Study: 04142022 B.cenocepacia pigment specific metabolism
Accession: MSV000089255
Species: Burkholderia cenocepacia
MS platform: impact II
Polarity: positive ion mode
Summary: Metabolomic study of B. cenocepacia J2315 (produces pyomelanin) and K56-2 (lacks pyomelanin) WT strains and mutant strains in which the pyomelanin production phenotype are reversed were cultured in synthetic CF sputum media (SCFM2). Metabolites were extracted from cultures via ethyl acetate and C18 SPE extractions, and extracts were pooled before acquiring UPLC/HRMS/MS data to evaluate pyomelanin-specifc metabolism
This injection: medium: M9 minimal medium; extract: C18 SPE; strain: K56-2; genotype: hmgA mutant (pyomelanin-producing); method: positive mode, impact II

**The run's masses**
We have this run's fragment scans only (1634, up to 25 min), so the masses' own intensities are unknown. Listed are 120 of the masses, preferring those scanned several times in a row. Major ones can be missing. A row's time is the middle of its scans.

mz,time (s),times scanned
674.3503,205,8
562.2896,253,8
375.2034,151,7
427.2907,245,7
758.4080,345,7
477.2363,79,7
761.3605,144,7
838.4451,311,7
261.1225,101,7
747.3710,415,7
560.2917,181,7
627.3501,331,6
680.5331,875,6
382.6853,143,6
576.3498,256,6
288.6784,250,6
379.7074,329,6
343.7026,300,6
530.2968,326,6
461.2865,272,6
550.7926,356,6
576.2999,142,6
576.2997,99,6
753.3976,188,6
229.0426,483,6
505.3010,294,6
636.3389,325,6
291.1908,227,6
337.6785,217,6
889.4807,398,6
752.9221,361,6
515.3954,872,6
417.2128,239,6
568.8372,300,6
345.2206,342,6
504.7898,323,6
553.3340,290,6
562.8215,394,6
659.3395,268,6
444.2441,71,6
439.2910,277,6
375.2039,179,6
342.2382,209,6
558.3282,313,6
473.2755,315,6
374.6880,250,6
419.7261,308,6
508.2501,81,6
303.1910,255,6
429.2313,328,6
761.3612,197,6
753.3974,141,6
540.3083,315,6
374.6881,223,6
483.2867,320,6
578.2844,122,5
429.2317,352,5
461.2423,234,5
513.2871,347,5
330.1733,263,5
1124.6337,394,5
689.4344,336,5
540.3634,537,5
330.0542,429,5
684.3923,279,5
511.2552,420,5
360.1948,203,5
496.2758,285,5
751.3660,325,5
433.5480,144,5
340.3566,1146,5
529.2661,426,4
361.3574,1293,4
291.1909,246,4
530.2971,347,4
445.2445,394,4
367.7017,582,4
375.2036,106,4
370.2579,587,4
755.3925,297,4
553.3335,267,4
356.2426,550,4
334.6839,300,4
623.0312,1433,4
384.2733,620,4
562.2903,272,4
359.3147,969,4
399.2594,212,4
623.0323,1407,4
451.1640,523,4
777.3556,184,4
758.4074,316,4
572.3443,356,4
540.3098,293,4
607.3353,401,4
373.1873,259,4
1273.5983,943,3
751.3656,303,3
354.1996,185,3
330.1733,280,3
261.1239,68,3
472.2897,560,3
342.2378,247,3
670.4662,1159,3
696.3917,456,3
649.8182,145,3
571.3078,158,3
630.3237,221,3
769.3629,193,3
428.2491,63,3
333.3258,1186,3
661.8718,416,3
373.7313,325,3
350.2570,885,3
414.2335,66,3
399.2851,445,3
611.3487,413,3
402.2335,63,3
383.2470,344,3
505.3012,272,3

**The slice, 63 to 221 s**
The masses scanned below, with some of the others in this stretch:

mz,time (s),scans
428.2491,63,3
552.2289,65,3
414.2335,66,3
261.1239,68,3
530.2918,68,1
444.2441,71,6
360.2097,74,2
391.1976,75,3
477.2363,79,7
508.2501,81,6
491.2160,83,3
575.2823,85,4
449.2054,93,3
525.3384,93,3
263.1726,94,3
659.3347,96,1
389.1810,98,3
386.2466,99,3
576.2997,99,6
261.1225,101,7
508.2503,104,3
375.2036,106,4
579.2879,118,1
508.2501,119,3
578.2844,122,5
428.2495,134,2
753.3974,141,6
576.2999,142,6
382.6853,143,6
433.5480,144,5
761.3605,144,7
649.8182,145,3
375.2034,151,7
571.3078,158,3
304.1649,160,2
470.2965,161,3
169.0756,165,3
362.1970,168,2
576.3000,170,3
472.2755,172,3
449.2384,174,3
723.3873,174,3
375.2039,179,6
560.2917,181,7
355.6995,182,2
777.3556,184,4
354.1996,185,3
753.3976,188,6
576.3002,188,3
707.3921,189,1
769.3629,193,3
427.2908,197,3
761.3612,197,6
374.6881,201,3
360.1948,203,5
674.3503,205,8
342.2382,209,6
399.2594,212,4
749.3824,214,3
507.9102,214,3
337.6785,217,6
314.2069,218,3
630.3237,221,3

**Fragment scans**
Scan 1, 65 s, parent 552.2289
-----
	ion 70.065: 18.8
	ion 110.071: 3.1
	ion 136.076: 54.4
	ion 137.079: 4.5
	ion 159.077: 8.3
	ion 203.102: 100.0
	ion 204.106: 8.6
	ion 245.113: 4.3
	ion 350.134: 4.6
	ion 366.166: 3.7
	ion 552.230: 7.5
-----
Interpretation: [M+H]+ of C24H33N5O10; a weak lead is CC(NC(=O)C(N)CC(=O)O)C(=O)NC(Cc1ccc(O)cc1)C(=O)N1CCCC1C(=O)NC(CO)C(=O)O or something close to it.
Fragment ions:
- 552.230: C24H34N5O10+ precursor
- 350.134: C16H20N3O6+
- 245.113: C10H17N2O5+
- 203.102: C8H15N2O4+
- 159.077: C6H11N2O3+
- 136.076: C8H10NO+
- 70.065: C4H8N+
Structure candidates for C24H33N5O10 [M+H]+, most likely first:
- CC(NC(=O)C(N)CC(=O)O)C(=O)NC(Cc1ccc(O)cc1)C(=O)N1CCCC1C(=O)NC(CO)C(=O)O 0.24
- NCC(=O)NC(CCC(=O)O)C(=O)NC(Cc1ccc(O)cc1)C(=O)N1CCCC1C(=O)NC(CO)C(=O)O (in silico) 0.03
- something else 0.73

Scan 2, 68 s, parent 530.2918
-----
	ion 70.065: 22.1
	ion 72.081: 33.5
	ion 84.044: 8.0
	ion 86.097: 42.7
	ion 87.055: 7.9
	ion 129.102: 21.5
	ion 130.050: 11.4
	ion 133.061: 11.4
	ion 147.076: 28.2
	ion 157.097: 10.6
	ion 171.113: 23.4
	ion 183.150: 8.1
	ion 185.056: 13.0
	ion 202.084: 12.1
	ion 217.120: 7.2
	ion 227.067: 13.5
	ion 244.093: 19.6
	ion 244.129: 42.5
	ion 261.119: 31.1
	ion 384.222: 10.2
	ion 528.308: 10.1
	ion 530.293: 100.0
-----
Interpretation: [M+H]+ of C22H39N7O8; a weak lead is CCC(C)C(N)C(=O)NCC(=O)NC(C(=O)NC(CC(N)=O)C(=O)NC(CCC(N)=O)C(=O)O)C(C)C or something close to it.
Fragment ions:
- 530.293: C22H40N7O8+ precursor
- 384.222: C17H30N5O5+
- 261.119: C9H17N4O5+
- 217.120: C10H13N6+
- 202.084: C8H8N7+
- 185.056: C7H9N2O4+
- 183.150: C10H19N2O+
- 171.113: C8H15N2O2+
- 157.097: C7H13N2O2+
- 147.076: C5H11N2O3+
- 133.061: C4H9N2O3+
- 130.050: C5H8NO3+
- 129.102: C6H13N2O+
- 87.055: C3H7N2O+
- 86.097: C5H12N+
- 84.044: C4H6NO+
- 72.081: C4H10N+
- 70.065: C4H8N+
Structure candidates for C22H39N7O8 [M+H]+, most likely first:
- CCC(C)C(N)C(=O)NCC(=O)NC(C(=O)NC(CC(N)=O)C(=O)NC(CCC(N)=O)C(=O)O)C(C)C 0.31
- something else 0.69

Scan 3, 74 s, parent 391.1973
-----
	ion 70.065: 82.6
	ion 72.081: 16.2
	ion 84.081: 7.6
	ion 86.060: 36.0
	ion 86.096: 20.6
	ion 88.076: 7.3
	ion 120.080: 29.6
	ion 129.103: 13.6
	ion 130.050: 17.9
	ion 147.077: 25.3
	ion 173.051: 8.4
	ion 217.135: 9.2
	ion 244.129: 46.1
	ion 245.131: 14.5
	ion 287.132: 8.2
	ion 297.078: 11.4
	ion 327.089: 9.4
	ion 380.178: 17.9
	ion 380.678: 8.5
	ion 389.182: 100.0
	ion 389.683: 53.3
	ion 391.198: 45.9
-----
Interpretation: Fragments with one fitting formula: 130.050 C5H8NO3+, 129.103 C6H13N2O+, 120.080 C8H10N+, 88.076 C4H10NO+, 86.096 C5H12N+, 86.060 C4H8NO+, 84.081 C5H10N+, 72.081 C4H10N+, 70.065 C4H8N+.

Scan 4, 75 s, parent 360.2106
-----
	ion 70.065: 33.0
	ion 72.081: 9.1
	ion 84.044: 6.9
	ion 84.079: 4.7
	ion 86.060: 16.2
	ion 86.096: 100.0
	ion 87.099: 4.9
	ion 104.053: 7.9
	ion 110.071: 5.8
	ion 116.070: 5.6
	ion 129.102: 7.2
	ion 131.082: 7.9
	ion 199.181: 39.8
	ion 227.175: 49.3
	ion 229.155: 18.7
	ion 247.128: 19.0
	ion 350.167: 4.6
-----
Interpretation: C16H30N3O6+; most likely C16H29N3O6 as [M+H]+. No structure assigned.
Fragment ions:
- 247.128: C10H19N2O5+
- 229.155: C11H21N2O3+
- 227.175: C12H23N2O2+
- 199.181: C11H23N2O+
- 131.082: C5H11N2O2+
- 129.102: C6H13N2O+
- 116.070: C5H10NO2+
- 110.071: C5H8N3+
- 86.096: C5H12N+
- 86.060: C4H8NO+
- 84.044: C4H6NO+
- 72.081: C4H10N+
- 70.065: C4H8N+
Structure candidates for C16H29N3O6 [M+H]+, most likely first:
- Ile-Ile-Asp, CCC(C)C(N)C(=O)NC(C(=O)NC(CC(=O)O)C(=O)O)C(C)CC 0.11
- Ile-Leu-Asp, CCC(C)C(N)C(=O)NC(CC(C)C)C(=O)NC(CC(=O)O)C(=O)O 0.09
- Leu-Ile-Asp, CCC(C)C(NC(=O)C(N)CC(C)C)C(=O)NC(CC(=O)O)C(=O)O 0.08
- Leu-Leu-Asp, CC(C)CC(N)C(=O)NC(CC(C)C)C(=O)NC(CC(=O)O)C(=O)O 0.06
- something else 0.66

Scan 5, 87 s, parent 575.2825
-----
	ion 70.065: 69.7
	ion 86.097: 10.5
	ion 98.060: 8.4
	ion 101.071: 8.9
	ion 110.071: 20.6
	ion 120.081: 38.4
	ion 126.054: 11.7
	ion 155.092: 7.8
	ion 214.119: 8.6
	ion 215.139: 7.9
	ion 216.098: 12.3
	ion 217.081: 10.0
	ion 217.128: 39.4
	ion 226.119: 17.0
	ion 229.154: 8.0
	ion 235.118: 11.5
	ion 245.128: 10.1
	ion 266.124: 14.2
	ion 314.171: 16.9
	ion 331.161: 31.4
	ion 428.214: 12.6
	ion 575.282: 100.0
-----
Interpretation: [M+H]+ of C27H38N6O8; probably NC(=O)CCC(NC(=O)C1CCCN1C(=O)C1CCCN1C(=O)C(N)Cc1ccccc1)C(=O)NC(CO)C(=O)O or a near isomer. Class: Polypeptides.
Fragment ions:
- 575.282: C27H39N6O8+ precursor
- 428.214: C18H30N5O7+
- 331.161: C13H23N4O6+
- 314.171: C14H24N3O5+
- 245.128: C14H17N2O2+
- 229.154: C11H21N2O3+
- 226.119: C10H16N3O3+
- 217.081: C8H13N2O5+
- 216.098: C8H14N3O4+
- 215.139: C10H19N2O3+
- 214.119: C9H16N3O3+
- 155.092: C6H11N4O+
- 126.054: C6H8NO2+
- 120.081: C8H10N+
- 110.071: C5H8N3+
- 101.071: C4H9N2O+
- 98.060: C5H8NO+
- 86.097: C5H12N+
- 70.065: C4H8N+

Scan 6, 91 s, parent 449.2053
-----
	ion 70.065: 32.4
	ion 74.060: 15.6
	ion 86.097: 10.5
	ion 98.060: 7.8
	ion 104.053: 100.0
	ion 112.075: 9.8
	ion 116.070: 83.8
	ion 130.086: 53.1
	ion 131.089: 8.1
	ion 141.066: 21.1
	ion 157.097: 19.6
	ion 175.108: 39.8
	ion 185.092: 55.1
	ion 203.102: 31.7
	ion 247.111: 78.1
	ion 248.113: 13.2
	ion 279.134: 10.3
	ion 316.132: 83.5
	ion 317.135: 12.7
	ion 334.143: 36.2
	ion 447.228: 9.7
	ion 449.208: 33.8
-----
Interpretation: [M+H]+ of C18H32N4O7S; a weak lead is CSCCC(NC(=O)C(NC(=O)C(N)C(C)O)C(C)O)C(=O)N1CCCC1C(=O)O or something close to it. Class: Carboxylic acids and derivatives.
Fragment ions:
- 449.208: C18H33N4O7S+ precursor
- 334.143: C13H24N3O5S+
- 316.132: C13H22N3O4S+
- 279.134: C14H19N2O4+
- 247.111: C10H19N2O3S+
- 203.102: C8H15N2O4+
- 185.092: C8H13N2O3+
- 175.108: C7H15N2O3+
- 157.097: C7H13N2O2+
- 141.066: C6H9N2O2+
- 130.086: C6H12NO2+
- 116.070: C5H10NO2+
- 112.075: C6H10NO+
- 104.053: C4H10NS+
- 98.060: C5H8NO+
- 86.097: C5H12N+
- 74.060: C3H8NO+
- 70.065: C4H8N+

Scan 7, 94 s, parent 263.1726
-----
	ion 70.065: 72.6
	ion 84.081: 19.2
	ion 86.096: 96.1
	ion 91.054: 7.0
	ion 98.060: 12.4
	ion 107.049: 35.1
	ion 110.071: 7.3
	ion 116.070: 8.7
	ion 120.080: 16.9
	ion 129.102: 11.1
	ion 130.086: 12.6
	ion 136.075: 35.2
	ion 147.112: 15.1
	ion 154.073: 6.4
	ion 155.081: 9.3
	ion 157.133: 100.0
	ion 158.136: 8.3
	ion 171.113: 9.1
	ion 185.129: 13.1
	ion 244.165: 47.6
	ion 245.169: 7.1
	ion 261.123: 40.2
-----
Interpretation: Fragments with one fitting formula: 147.112 C6H15N2O2+, 116.070 C5H10NO2+, 98.060 C5H8NO+, 86.096 C5H12N+, 84.081 C5H10N+, 70.065 C4H8N+.

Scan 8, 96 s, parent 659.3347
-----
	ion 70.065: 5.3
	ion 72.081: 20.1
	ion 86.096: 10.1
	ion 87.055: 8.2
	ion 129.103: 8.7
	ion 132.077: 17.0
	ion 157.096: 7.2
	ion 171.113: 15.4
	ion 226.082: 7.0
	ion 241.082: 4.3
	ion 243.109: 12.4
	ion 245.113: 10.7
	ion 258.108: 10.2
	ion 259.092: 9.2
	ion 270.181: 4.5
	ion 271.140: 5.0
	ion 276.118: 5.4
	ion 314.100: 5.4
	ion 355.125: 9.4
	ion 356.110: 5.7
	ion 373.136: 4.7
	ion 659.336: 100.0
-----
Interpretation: C27H47N8O11+; most likely C27H46N8O11 as [M+H]+. No structure assigned.
Fragment ions:
- 659.336: C27H47N8O11+ precursor
- 373.136: C14H21N4O8+
- 314.100: C13H12N7O3+
- 276.118: C10H18N3O6+
- 270.181: C13H24N3O3+
- 258.108: C10H16N3O5+
- 171.113: C8H15N2O2+
- 157.096: C7H13N2O2+
- 132.077: C4H10N3O2+
- 129.103: C6H13N2O+
- 87.055: C3H7N2O+
- 86.096: C5H12N+
- 72.081: C4H10N+
- 70.065: C4H8N+

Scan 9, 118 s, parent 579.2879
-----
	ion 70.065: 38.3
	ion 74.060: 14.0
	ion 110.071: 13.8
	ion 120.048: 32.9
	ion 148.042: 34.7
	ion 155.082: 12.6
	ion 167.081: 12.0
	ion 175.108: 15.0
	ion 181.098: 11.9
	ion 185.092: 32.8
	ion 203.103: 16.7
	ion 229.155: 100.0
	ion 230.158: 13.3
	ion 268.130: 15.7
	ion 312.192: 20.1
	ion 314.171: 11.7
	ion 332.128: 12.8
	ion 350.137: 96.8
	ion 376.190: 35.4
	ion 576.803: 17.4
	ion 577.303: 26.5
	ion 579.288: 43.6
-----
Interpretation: C24H44N5O9S+; most likely C24H43N5O9S as [M+H]+. No structure assigned. What was isolated is the M+1 isotope of that ion.

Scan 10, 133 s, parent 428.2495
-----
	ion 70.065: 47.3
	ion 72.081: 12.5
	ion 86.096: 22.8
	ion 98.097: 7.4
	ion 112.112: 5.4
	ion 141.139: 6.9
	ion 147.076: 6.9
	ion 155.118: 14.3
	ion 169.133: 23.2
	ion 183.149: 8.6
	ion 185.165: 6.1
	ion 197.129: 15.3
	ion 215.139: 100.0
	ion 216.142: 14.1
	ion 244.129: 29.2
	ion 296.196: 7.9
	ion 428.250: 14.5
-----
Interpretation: Ion formula probably C19H34N5O6+. This spectrum alone may not be enough to confirm it.
Fragment ions:
- 428.250: C19H34N5O6+ precursor
- 296.196: C15H26N3O3+
- 244.129: C10H18N3O4+
- 215.139: C10H19N2O3+
- 197.129: C10H17N2O2+
- 185.165: C10H21N2O+
- 183.149: C10H19N2O+
- 169.133: C9H17N2O+
- 155.118: C8H15N2O+
- 147.076: C5H11N2O3+
- 141.139: C8H17N2+
- 112.112: C7H14N+
- 98.097: C6H12N+
- 86.096: C5H12N+
- 72.081: C4H10N+
- 70.065: C4H8N+
Structure candidates for C19H33N5O6 [M+H]+, most likely first:
- CC(C)C(NC(=O)CN)C(=O)NCC(=O)NC(C(=O)N1CCCC1C(=O)O)C(C)C 0.32
- something else 0.68

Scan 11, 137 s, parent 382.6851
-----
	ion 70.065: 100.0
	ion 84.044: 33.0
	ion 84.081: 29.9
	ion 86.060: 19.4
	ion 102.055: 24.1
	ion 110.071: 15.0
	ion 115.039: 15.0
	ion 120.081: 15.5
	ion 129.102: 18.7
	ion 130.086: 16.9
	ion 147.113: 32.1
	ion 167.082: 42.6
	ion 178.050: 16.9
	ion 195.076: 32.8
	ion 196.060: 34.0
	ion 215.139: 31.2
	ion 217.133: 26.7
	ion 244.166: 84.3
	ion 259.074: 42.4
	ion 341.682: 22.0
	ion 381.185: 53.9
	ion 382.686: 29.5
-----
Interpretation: Fragments with one fitting formula: 147.113 C6H15N2O2+, 120.081 C8H10N+, 115.039 C5H7O3+, 102.055 C4H8NO2+, 86.060 C4H8NO+, 84.081 C5H10N+, 84.044 C4H6NO+, 70.065 C4H8N+.

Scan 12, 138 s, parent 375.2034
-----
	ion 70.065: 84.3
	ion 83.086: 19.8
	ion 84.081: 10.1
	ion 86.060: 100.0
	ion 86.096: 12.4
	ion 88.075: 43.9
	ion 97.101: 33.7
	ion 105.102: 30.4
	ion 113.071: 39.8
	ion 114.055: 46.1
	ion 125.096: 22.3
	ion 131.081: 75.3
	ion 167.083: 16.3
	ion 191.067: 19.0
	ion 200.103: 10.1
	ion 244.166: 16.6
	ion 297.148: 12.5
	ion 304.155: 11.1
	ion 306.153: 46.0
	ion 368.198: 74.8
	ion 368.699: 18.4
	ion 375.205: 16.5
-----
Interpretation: Fragments with one fitting formula: 131.081 C5H11N2O2+, 125.096 C8H13O+, 114.055 C5H8NO2+, 113.071 C5H9N2O+, 105.102 C4H13N2O+, 97.101 C7H13+, 88.075 C4H10NO+, 86.096 C5H12N+, 86.060 C4H8NO+, 84.081 C5H10N+, 83.086 C6H11+, 70.065 C4H8N+.

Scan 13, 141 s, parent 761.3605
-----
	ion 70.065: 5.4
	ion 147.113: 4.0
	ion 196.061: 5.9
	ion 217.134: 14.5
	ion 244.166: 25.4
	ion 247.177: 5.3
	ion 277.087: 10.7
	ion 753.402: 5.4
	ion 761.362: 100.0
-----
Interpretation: Fragments with one fitting formula: 147.113 C6H15N2O2+, 70.065 C4H8N+.

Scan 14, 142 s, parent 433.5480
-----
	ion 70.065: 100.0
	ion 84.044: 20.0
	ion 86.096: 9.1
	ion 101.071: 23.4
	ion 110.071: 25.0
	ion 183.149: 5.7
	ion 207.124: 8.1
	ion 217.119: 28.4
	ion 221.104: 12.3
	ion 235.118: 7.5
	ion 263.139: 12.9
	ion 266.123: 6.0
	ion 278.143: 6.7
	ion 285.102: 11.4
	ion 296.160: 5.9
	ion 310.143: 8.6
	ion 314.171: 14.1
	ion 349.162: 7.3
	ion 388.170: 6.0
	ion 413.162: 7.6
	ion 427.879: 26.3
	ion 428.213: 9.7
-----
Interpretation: Fragments with one fitting formula: 101.071 C4H9N2O+, 86.096 C5H12N+, 84.044 C4H6NO+, 70.065 C4H8N+.

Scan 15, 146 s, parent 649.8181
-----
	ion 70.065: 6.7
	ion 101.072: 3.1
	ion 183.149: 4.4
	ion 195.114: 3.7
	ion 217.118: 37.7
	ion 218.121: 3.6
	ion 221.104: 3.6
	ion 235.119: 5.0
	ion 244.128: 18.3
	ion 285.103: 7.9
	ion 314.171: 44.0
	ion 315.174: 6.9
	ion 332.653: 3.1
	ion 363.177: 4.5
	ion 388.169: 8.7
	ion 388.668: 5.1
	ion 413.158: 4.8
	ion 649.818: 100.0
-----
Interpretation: Fragments with one fitting formula: 101.072 C4H9N2O+, 70.065 C4H8N+.

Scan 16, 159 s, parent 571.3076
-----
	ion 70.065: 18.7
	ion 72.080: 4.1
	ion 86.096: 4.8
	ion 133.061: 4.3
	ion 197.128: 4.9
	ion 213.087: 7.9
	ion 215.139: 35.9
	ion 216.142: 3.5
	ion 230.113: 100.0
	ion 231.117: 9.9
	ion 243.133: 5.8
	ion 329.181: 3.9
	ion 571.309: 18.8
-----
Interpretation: Fragments with one fitting formula: 70.065 C4H8N+.

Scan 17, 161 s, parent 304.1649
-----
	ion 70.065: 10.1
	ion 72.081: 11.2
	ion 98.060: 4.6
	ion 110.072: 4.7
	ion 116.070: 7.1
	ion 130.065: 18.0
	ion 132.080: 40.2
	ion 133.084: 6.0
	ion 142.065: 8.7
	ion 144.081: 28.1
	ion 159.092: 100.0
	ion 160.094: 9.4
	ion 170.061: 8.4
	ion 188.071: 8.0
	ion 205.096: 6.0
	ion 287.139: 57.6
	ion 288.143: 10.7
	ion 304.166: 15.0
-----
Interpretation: [M+H]+ of C16H21N3O3; a weak lead is tryptophylvaline, CC(C)C(NC(=O)C(N)Cc1c[nH]c2ccccc12)C(=O)O or something close to it. Class: Carboxylic acids and derivatives.
Fragment ions:
- 304.166: C16H22N3O3+ precursor
- 287.139: C16H19N2O3+
- 205.096: C11H13N2O2+
- 188.071: C11H10NO2+
- 170.061: C11H8NO+
- 159.092: C10H11N2+
- 144.081: C10H10N+
- 142.065: C10H8N+
- 132.080: C9H10N+
- 130.065: C9H8N+
- 116.070: C5H10NO2+
- 110.072: C5H8N3+
- 98.060: C5H8NO+
- 72.081: C4H10N+
- 70.065: C4H8N+
Structure candidates for C16H21N3O3 [M+H]+, most likely first:
- tryptophylvaline, CC(C)C(NC(=O)C(N)Cc1c[nH]c2ccccc12)C(=O)O 0.43
- something else 0.57

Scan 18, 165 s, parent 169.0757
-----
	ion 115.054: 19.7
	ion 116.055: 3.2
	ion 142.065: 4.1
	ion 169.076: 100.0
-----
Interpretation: [M+H]+ of C11H8N2; a weak lead is Norharman, c1ccc2c(c1)[nH]c1cnccc12 or something close to it.
Fragment ions:
- 169.076: C11H9N2+ precursor
- 142.065: C10H8N+
- 115.054: C9H7+
Structure candidates for C11H8N2 [M+H]+, most likely first:
- Norharman, c1ccc2c(c1)[nH]c1cnccc12 0.27
- 5-Carboline, c1ccc2c(c1)[nH]c1ccncc12 0.04
- something else 0.69

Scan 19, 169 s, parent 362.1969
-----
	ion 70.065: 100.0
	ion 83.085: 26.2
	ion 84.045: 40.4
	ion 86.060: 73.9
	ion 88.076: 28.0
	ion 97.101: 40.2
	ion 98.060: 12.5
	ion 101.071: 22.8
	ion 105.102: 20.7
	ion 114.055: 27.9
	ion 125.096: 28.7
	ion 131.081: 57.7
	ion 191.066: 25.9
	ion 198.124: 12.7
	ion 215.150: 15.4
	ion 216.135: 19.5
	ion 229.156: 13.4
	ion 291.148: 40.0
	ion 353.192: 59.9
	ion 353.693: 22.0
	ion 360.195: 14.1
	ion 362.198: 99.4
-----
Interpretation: Fragments with one fitting formula: 131.081 C5H11N2O2+, 114.055 C5H8NO2+, 105.102 C4H13N2O+, 101.071 C4H9N2O+, 97.101 C7H13+, 88.076 C4H10NO+, 86.060 C4H8NO+, 84.045 C4H6NO+, 83.085 C6H11+, 70.065 C4H8N+.

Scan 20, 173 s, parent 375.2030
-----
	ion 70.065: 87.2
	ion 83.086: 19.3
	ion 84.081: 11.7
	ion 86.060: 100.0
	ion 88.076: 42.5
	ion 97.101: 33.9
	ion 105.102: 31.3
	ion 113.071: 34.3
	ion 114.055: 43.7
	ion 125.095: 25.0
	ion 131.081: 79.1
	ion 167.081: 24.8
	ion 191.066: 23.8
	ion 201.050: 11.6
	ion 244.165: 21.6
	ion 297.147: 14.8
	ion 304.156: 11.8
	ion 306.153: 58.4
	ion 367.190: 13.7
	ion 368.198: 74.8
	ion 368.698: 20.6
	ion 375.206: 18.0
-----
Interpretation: Fragments with one fitting formula: 131.081 C5H11N2O2+, 114.055 C5H8NO2+, 113.071 C5H9N2O+, 105.102 C4H13N2O+, 97.101 C7H13+, 88.076 C4H10NO+, 86.060 C4H8NO+, 84.081 C5H10N+, 83.086 C6H11+, 70.065 C4H8N+.

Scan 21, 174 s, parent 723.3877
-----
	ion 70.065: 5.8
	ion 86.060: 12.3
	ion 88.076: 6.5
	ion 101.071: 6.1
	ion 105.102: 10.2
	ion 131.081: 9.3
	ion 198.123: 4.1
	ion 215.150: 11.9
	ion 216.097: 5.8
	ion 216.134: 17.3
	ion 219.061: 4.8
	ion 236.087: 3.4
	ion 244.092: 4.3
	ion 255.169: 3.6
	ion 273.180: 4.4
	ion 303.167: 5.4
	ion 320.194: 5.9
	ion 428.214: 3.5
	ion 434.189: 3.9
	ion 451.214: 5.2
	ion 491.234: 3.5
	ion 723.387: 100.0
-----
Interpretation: C29H55N8O13+; most likely C29H54N8O13 as [M+H]+. No structure assigned.
Fragment ions:
- 723.387: C29H55N8O13+ precursor
- 491.234: C20H35N4O10+
- 273.180: C13H25N2O4+
- 255.169: C13H23N2O3+
- 244.092: C9H14N3O5+
- 236.087: C7H14N3O6+
- 216.134: C9H18N3O3+
- 216.097: C8H14N3O4+
- 215.150: C9H19N4O2+
- 198.123: C9H16N3O2+
- 131.081: C5H11N2O2+
- 105.102: C4H13N2O+
- 101.071: C4H9N2O+
- 88.076: C4H10NO+
- 86.060: C4H8NO+
- 70.065: C4H8N+

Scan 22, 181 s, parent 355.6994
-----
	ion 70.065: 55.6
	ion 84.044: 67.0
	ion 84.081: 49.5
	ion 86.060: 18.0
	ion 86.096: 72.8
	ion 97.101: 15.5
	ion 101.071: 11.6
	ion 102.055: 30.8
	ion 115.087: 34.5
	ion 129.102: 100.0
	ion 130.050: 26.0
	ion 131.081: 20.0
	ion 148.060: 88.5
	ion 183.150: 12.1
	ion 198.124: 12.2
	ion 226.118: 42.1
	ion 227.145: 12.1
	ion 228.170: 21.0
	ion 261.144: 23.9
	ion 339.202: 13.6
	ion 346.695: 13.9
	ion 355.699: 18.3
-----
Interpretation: Fragments with one fitting formula: 131.081 C5H11N2O2+, 130.050 C5H8NO3+, 115.087 C5H11N2O+, 102.055 C4H8NO2+, 101.071 C4H9N2O+, 97.101 C7H13+, 86.096 C5H12N+, 86.060 C4H8NO+, 84.081 C5H10N+, 84.044 C4H6NO+, 70.065 C4H8N+.

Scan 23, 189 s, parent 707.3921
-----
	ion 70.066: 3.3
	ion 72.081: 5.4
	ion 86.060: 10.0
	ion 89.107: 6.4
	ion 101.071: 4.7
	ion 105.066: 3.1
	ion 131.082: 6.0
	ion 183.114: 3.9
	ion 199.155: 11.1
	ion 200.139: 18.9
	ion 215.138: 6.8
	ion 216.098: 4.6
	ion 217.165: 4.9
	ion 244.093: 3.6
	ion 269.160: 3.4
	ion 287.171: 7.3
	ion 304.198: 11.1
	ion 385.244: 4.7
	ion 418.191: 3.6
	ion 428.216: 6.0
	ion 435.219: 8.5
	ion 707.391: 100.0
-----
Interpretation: C29H55N8O12+; most likely C29H54N8O12 as [M+H]+. No structure assigned.
Fragment ions:
- 707.391: C29H55N8O12+ precursor
- 304.198: C12H26N5O4+
- 215.138: C10H19N2O3+
- 200.139: C9H18N3O2+
- 199.155: C9H19N4O+
- 183.114: C9H15N2O2+
- 131.082: C5H11N2O2+
- 105.066: C3H9N2O2+
- 101.071: C4H9N2O+
- 89.107: C4H13N2+
- 86.060: C4H8NO+
- 72.081: C4H10N+
- 70.066: C4H8N+

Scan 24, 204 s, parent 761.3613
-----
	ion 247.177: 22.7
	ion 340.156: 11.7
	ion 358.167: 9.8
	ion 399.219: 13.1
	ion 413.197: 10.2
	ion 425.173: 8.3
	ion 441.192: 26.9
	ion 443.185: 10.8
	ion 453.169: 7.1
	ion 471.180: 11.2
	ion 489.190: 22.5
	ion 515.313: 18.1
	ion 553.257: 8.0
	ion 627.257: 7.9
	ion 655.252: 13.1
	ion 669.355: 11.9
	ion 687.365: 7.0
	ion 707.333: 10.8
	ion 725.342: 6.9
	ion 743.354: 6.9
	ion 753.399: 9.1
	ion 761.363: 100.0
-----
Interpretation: Precursor loses H2O to 743.354, 2 H2O to 725.342, 3 H2O to 707.333.

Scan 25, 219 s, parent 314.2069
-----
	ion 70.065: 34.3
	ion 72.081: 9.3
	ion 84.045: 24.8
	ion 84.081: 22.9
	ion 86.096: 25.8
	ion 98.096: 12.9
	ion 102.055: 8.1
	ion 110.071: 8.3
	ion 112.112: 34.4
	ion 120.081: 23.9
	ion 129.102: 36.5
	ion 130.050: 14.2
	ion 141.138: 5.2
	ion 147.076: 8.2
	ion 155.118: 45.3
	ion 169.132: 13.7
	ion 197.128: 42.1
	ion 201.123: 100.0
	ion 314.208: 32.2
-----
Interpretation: C15H28N3O4+; most likely C15H27N3O4 as [M+H]+. No structure assigned.
Fragment ions:
- 314.208: C15H28N3O4+ precursor
- 201.123: C9H17N2O3+
- 197.128: C10H17N2O2+
- 155.118: C8H15N2O+
- 147.076: C5H11N2O3+
- 141.138: C8H17N2+
- 130.050: C5H8NO3+
- 129.102: C6H13N2O+
- 120.081: C8H10N+
- 112.112: C7H14N+
- 110.071: C5H8N3+
- 102.055: C4H8NO2+
- 98.096: C6H12N+
- 86.096: C5H12N+
- 84.081: C5H10N+
- 84.045: C4H6NO+
- 72.081: C4H10N+
- 70.065: C4H8N+

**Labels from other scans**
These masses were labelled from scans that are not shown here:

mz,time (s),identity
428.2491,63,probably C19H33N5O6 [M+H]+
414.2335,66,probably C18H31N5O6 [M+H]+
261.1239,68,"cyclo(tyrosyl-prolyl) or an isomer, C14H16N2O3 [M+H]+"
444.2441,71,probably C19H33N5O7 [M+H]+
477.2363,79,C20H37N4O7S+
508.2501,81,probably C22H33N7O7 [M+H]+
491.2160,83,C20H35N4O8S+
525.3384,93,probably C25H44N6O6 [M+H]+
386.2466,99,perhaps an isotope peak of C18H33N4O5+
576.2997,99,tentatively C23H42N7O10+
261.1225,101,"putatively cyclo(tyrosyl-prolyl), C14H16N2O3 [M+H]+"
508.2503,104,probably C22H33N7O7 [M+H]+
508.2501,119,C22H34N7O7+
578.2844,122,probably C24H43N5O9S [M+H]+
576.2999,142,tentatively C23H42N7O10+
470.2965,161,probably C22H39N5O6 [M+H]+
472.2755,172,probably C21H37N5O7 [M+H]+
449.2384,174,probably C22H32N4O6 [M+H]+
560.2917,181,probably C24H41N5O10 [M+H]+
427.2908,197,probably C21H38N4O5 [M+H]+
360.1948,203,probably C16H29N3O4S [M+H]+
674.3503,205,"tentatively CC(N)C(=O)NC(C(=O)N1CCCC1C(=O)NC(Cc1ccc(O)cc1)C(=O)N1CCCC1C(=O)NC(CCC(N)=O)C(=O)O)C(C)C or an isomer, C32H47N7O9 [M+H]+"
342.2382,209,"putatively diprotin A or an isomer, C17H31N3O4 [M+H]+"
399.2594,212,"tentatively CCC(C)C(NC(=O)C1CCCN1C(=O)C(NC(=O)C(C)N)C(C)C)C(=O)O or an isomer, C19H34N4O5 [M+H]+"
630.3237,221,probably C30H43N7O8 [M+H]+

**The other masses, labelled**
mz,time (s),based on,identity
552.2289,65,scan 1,"tentatively CC(NC(=O)C(N)CC(=O)O)C(=O)NC(Cc1ccc(O)cc1)C(=O)N1CCCC1C(=O)NC(CO)C(=O)O or an isomer, C24H33N5O10 [M+H]+"
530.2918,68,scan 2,"tentatively CCC(C)C(N)C(=O)NCC(=O)NC(C(=O)NC(CC(N)=O)C(=O)NC(CCC(N)=O)C(=O)O)C(C)C or an isomer, C22H39N7O8 [M+H]+"
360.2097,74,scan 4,probably C16H29N3O6 [M+H]+
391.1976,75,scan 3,no label
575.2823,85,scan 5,"likely NC(=O)CCC(NC(=O)C1CCCN1C(=O)C1CCCN1C(=O)C(N)Cc1ccccc1)C(=O)NC(CO)C(=O)O or an isomer, C27H38N6O8 [M+H]+"
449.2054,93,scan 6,"tentatively CSCCC(NC(=O)C(NC(=O)C(N)C(C)O)C(C)O)C(=O)N1CCCC1C(=O)O or an isomer, C18H32N4O7S [M+H]+"
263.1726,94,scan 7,no label
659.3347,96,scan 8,probably C27H46N8O11 [M+H]+
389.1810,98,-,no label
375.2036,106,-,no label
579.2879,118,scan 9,perhaps an isotope peak of C24H44N5O9S+
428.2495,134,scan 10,tentatively C19H34N5O6+
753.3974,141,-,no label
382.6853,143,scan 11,no label
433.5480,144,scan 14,no label
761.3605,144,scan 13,no label
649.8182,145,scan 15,no label
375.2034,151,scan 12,no label
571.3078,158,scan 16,no label
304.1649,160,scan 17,"tentatively tryptophylvaline or an isomer, C16H21N3O3 [M+H]+"
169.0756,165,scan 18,"tentatively Norharman or an isomer, C11H8N2 [M+H]+"
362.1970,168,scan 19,no label
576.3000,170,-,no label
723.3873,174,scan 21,probably C29H54N8O13 [M+H]+
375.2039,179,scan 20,no label
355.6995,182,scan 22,no label
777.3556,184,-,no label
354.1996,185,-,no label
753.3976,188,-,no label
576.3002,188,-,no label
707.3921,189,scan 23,probably C29H54N8O12 [M+H]+
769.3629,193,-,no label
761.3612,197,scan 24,no label
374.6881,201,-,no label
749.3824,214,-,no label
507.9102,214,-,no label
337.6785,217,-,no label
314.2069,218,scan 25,probably C15H27N3O4 [M+H]+